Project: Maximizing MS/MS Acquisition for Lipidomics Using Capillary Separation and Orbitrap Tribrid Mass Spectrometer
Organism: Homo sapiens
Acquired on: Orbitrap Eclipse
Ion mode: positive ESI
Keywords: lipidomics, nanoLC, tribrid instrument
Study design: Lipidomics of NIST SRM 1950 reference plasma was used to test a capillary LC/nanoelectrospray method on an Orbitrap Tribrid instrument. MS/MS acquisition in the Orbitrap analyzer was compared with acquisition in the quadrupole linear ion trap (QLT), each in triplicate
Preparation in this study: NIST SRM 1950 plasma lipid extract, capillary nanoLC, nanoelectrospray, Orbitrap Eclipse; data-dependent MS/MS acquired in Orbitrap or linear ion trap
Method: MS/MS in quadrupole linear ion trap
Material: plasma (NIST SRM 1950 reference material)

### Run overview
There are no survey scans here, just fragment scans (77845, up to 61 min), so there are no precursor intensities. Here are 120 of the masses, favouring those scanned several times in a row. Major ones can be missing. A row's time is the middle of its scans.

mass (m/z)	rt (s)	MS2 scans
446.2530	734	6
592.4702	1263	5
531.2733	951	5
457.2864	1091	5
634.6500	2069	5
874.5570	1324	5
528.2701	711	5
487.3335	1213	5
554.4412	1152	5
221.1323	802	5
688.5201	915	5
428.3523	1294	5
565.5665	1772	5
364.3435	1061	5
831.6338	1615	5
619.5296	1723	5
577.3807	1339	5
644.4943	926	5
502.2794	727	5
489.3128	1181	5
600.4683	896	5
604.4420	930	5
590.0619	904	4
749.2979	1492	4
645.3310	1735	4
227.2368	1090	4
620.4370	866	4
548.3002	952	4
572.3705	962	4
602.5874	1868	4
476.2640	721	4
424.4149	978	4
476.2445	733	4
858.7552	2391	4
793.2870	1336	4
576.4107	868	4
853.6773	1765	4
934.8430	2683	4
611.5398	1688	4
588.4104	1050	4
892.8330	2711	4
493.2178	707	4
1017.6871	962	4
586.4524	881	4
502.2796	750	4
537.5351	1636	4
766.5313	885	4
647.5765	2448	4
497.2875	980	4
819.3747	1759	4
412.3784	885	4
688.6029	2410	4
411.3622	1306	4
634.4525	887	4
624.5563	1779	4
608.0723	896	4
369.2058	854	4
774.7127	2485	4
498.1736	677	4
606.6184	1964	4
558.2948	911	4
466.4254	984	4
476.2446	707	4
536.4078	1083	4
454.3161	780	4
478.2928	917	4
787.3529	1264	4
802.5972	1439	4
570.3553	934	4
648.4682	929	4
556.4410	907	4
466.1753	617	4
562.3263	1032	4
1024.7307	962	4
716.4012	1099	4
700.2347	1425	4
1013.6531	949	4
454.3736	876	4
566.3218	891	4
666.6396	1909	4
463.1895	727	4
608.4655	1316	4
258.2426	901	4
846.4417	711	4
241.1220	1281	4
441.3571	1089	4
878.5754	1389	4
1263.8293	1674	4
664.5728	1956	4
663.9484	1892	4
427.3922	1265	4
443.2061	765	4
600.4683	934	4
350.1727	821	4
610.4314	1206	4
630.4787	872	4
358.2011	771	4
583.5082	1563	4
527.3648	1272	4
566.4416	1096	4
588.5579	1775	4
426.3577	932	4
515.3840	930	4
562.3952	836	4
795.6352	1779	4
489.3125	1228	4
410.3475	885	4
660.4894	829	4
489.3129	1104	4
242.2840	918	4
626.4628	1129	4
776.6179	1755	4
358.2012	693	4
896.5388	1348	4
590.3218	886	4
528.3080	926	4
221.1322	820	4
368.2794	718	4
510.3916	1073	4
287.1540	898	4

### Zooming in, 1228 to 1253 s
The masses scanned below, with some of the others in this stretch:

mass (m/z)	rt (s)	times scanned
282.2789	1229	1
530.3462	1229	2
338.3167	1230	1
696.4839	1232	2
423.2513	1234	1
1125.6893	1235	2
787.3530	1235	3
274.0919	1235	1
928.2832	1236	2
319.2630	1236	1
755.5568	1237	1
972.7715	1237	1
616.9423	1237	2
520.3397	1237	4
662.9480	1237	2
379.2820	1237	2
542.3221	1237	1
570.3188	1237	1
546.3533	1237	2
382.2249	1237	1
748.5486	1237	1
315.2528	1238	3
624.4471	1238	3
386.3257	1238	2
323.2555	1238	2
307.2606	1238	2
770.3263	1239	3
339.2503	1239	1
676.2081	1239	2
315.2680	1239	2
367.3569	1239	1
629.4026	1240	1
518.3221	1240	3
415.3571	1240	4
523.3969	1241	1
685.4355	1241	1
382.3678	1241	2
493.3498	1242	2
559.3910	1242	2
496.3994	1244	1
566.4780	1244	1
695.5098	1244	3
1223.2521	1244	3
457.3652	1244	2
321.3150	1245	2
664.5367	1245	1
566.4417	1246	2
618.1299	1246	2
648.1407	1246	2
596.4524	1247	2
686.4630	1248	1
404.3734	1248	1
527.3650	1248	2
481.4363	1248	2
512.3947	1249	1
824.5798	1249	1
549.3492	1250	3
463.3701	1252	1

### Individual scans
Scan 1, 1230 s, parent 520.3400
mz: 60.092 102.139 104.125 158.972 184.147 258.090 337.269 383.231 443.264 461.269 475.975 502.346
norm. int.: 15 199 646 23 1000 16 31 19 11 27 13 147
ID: The ion is C26H51NO7P+. This scan alone may not settle the call.

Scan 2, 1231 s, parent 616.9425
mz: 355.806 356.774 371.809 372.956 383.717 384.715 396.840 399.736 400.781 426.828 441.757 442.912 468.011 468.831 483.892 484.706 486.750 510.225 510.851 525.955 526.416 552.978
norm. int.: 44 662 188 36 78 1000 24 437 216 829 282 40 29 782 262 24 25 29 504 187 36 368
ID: Reads as inorganic or metal-containing ion.

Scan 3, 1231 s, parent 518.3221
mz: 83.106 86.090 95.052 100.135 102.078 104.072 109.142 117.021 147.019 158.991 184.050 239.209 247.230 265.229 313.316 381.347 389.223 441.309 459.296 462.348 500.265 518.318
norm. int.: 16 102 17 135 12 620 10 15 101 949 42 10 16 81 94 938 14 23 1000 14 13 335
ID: Ion formula probably C24H50NNaO7P+. This scan alone may not settle the call.

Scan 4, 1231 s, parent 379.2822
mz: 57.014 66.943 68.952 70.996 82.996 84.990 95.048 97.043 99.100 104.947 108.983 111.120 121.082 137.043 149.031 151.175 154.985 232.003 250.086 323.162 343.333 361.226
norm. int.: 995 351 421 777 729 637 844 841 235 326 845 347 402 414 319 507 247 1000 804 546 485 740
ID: Ion formula probably C21H40NaO4+. Another ion of the same compound would help confirm this.

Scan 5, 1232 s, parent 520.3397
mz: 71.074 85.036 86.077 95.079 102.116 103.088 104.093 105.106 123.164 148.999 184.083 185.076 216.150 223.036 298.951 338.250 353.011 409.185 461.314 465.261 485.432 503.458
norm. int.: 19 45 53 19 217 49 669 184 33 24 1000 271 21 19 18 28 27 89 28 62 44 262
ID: Ion formula probably C26H51NO7P+. This scan alone may not settle the call.

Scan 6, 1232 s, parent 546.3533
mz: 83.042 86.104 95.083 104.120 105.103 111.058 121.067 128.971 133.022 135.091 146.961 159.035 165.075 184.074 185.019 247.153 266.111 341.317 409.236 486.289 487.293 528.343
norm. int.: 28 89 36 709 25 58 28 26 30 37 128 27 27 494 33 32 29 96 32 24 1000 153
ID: The ion is C26H54NNaO7P+. Another ion of the same compound would help confirm this. Some main peaks are unassigned, so the spectrum may be mixed.

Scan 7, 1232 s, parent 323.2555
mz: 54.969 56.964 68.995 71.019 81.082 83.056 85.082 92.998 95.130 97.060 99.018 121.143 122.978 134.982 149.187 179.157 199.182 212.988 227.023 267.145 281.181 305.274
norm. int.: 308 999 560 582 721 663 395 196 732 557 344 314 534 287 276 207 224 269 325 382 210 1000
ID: No confident match or formula.

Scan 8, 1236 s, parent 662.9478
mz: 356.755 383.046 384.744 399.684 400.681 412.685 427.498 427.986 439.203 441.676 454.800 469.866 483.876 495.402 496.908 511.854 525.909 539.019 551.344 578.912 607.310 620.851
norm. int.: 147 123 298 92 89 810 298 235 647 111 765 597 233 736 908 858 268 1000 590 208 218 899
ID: Reads as inorganic or metal-containing ion.

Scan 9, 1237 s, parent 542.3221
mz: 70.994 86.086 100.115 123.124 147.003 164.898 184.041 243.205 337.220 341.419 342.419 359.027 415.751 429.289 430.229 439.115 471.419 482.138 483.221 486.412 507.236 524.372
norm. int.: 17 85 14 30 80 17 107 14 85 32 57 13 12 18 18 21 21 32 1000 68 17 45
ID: The ion is C26H50NNaO7P+. Another ion of the same compound would help confirm this. Some main peaks are unassigned, so the spectrum may be mixed.

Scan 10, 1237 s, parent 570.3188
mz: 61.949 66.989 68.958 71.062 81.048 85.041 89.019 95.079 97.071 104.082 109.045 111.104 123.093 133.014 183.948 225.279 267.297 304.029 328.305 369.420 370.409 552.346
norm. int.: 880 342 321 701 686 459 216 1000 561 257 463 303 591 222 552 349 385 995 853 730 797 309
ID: Unassigned.

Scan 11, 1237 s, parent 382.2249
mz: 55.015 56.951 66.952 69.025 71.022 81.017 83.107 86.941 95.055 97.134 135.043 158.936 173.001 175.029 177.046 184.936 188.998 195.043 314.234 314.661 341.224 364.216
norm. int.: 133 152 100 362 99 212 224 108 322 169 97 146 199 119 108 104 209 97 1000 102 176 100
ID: No confident match or formula.

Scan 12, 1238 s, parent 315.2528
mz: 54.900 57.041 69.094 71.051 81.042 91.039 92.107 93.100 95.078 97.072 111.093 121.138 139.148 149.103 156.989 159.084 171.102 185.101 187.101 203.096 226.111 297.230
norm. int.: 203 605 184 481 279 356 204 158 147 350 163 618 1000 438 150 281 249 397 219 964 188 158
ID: Ion formula probably C18H35O4+.

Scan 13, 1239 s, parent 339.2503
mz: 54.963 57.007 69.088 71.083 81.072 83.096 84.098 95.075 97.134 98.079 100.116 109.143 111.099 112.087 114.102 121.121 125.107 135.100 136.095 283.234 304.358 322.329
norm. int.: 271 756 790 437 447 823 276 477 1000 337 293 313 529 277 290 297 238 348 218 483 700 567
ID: No annotation.

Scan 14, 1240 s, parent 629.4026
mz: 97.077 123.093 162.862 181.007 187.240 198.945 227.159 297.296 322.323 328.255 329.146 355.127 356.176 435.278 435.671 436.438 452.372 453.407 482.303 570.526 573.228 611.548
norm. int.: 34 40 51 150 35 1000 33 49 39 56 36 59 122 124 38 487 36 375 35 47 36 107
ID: The ion is C35H58NaO8+. Another ion of the same compound would help confirm this.

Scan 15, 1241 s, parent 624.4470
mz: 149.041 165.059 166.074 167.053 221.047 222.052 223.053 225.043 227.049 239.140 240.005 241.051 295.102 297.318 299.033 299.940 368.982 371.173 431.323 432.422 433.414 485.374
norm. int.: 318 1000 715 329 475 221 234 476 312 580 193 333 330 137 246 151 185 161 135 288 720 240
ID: The ion is C35H62NO8+. This scan alone may not settle the call.

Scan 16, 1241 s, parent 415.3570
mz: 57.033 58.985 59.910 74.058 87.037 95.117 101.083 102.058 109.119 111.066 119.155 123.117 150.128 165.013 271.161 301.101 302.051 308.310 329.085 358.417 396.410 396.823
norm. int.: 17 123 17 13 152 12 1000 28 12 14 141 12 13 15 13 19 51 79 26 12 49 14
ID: The ion is C28H47O2+. This scan alone may not settle the call. Some main peaks are unassigned, so the spectrum may be mixed.

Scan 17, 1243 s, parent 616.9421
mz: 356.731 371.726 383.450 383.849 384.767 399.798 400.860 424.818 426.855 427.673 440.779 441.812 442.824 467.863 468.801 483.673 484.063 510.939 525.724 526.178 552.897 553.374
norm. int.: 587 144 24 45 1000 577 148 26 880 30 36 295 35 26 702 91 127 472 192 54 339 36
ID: Reads as inorganic or metal-containing ion.

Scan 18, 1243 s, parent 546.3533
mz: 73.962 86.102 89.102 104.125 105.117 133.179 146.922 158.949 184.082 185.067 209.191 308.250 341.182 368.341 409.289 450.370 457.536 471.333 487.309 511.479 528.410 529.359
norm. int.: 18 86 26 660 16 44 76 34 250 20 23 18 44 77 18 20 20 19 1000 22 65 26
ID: Ion formula probably C26H54NNaO7P+. Some main peaks are unassigned, so the spectrum may be mixed.

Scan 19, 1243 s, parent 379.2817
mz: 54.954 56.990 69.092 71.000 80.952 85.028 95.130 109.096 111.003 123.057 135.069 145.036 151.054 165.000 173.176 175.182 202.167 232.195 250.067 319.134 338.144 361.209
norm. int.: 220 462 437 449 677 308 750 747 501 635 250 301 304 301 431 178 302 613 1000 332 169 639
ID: No annotation.

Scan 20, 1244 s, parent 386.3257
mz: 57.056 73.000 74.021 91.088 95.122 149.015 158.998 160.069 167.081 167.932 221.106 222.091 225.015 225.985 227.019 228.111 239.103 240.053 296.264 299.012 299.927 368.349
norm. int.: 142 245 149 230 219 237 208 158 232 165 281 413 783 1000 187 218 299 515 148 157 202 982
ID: No annotation.

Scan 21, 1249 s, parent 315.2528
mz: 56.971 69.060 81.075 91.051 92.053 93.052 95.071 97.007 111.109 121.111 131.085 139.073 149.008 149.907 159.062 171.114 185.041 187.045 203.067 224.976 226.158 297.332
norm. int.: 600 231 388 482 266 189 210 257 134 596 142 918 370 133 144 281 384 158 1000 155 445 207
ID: Ion formula probably C18H35O4+. This scan alone may not settle the call. Some main peaks are unassigned, so the spectrum may be mixed.

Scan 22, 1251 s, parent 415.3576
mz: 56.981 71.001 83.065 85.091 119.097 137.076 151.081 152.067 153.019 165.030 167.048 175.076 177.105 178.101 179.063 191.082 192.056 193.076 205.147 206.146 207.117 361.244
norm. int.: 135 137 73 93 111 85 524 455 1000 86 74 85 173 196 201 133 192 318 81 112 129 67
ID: Ion formula probably C28H47O2+. This scan alone may not settle the call. Some main peaks are unassigned, so the spectrum may be mixed.

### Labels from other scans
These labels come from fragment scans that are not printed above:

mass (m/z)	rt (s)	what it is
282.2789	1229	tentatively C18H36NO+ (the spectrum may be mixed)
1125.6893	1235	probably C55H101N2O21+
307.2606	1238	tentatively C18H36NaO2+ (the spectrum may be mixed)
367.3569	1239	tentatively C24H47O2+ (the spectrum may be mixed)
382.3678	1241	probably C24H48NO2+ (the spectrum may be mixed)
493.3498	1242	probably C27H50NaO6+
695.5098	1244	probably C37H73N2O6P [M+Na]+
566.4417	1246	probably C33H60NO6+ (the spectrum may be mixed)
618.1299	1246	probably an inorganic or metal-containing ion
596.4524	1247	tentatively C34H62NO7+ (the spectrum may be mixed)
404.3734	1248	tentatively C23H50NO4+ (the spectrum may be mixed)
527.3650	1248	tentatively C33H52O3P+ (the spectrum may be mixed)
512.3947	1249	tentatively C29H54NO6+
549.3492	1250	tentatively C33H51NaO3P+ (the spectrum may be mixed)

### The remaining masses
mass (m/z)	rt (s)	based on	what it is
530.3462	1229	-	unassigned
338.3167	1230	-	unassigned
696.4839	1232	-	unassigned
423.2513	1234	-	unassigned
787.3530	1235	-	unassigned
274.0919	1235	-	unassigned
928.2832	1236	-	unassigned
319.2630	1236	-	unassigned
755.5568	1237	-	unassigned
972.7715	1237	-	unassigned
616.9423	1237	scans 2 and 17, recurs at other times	probably an inorganic or metal-containing ion (perhaps background, or a peak's tail)
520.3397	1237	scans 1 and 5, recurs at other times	probably C26H51NO7P+ (perhaps background, or a peak's tail)
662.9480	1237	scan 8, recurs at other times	probably an inorganic or metal-containing ion (perhaps background, or a peak's tail)
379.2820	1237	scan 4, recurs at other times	tentatively C21H40NaO4+ (perhaps background, or a peak's tail)
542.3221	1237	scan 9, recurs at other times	probably C26H50NNaO7P+ (the spectrum may be mixed) (perhaps background, or a peak's tail)
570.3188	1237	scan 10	unassigned
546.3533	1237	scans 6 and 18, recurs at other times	probably C26H54NNaO7P+ (the spectrum may be mixed) (perhaps background, or a peak's tail)
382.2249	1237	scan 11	unassigned
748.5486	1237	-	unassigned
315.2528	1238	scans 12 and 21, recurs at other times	tentatively C18H35O4+ (perhaps background, or a peak's tail)
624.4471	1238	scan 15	probably C35H62NO8+
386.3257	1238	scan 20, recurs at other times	unassigned (perhaps background, or a peak's tail)
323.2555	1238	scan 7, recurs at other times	unassigned (perhaps background, or a peak's tail)
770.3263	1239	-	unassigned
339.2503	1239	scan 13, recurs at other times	unassigned (perhaps background, or a peak's tail)
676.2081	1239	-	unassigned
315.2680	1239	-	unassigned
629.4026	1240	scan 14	probably C35H58NaO8+
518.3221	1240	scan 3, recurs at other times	tentatively C24H50NNaO7P+ (perhaps background, or a peak's tail)
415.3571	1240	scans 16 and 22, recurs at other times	probably C28H47O2+ (the spectrum may be mixed) (perhaps background, or a peak's tail)
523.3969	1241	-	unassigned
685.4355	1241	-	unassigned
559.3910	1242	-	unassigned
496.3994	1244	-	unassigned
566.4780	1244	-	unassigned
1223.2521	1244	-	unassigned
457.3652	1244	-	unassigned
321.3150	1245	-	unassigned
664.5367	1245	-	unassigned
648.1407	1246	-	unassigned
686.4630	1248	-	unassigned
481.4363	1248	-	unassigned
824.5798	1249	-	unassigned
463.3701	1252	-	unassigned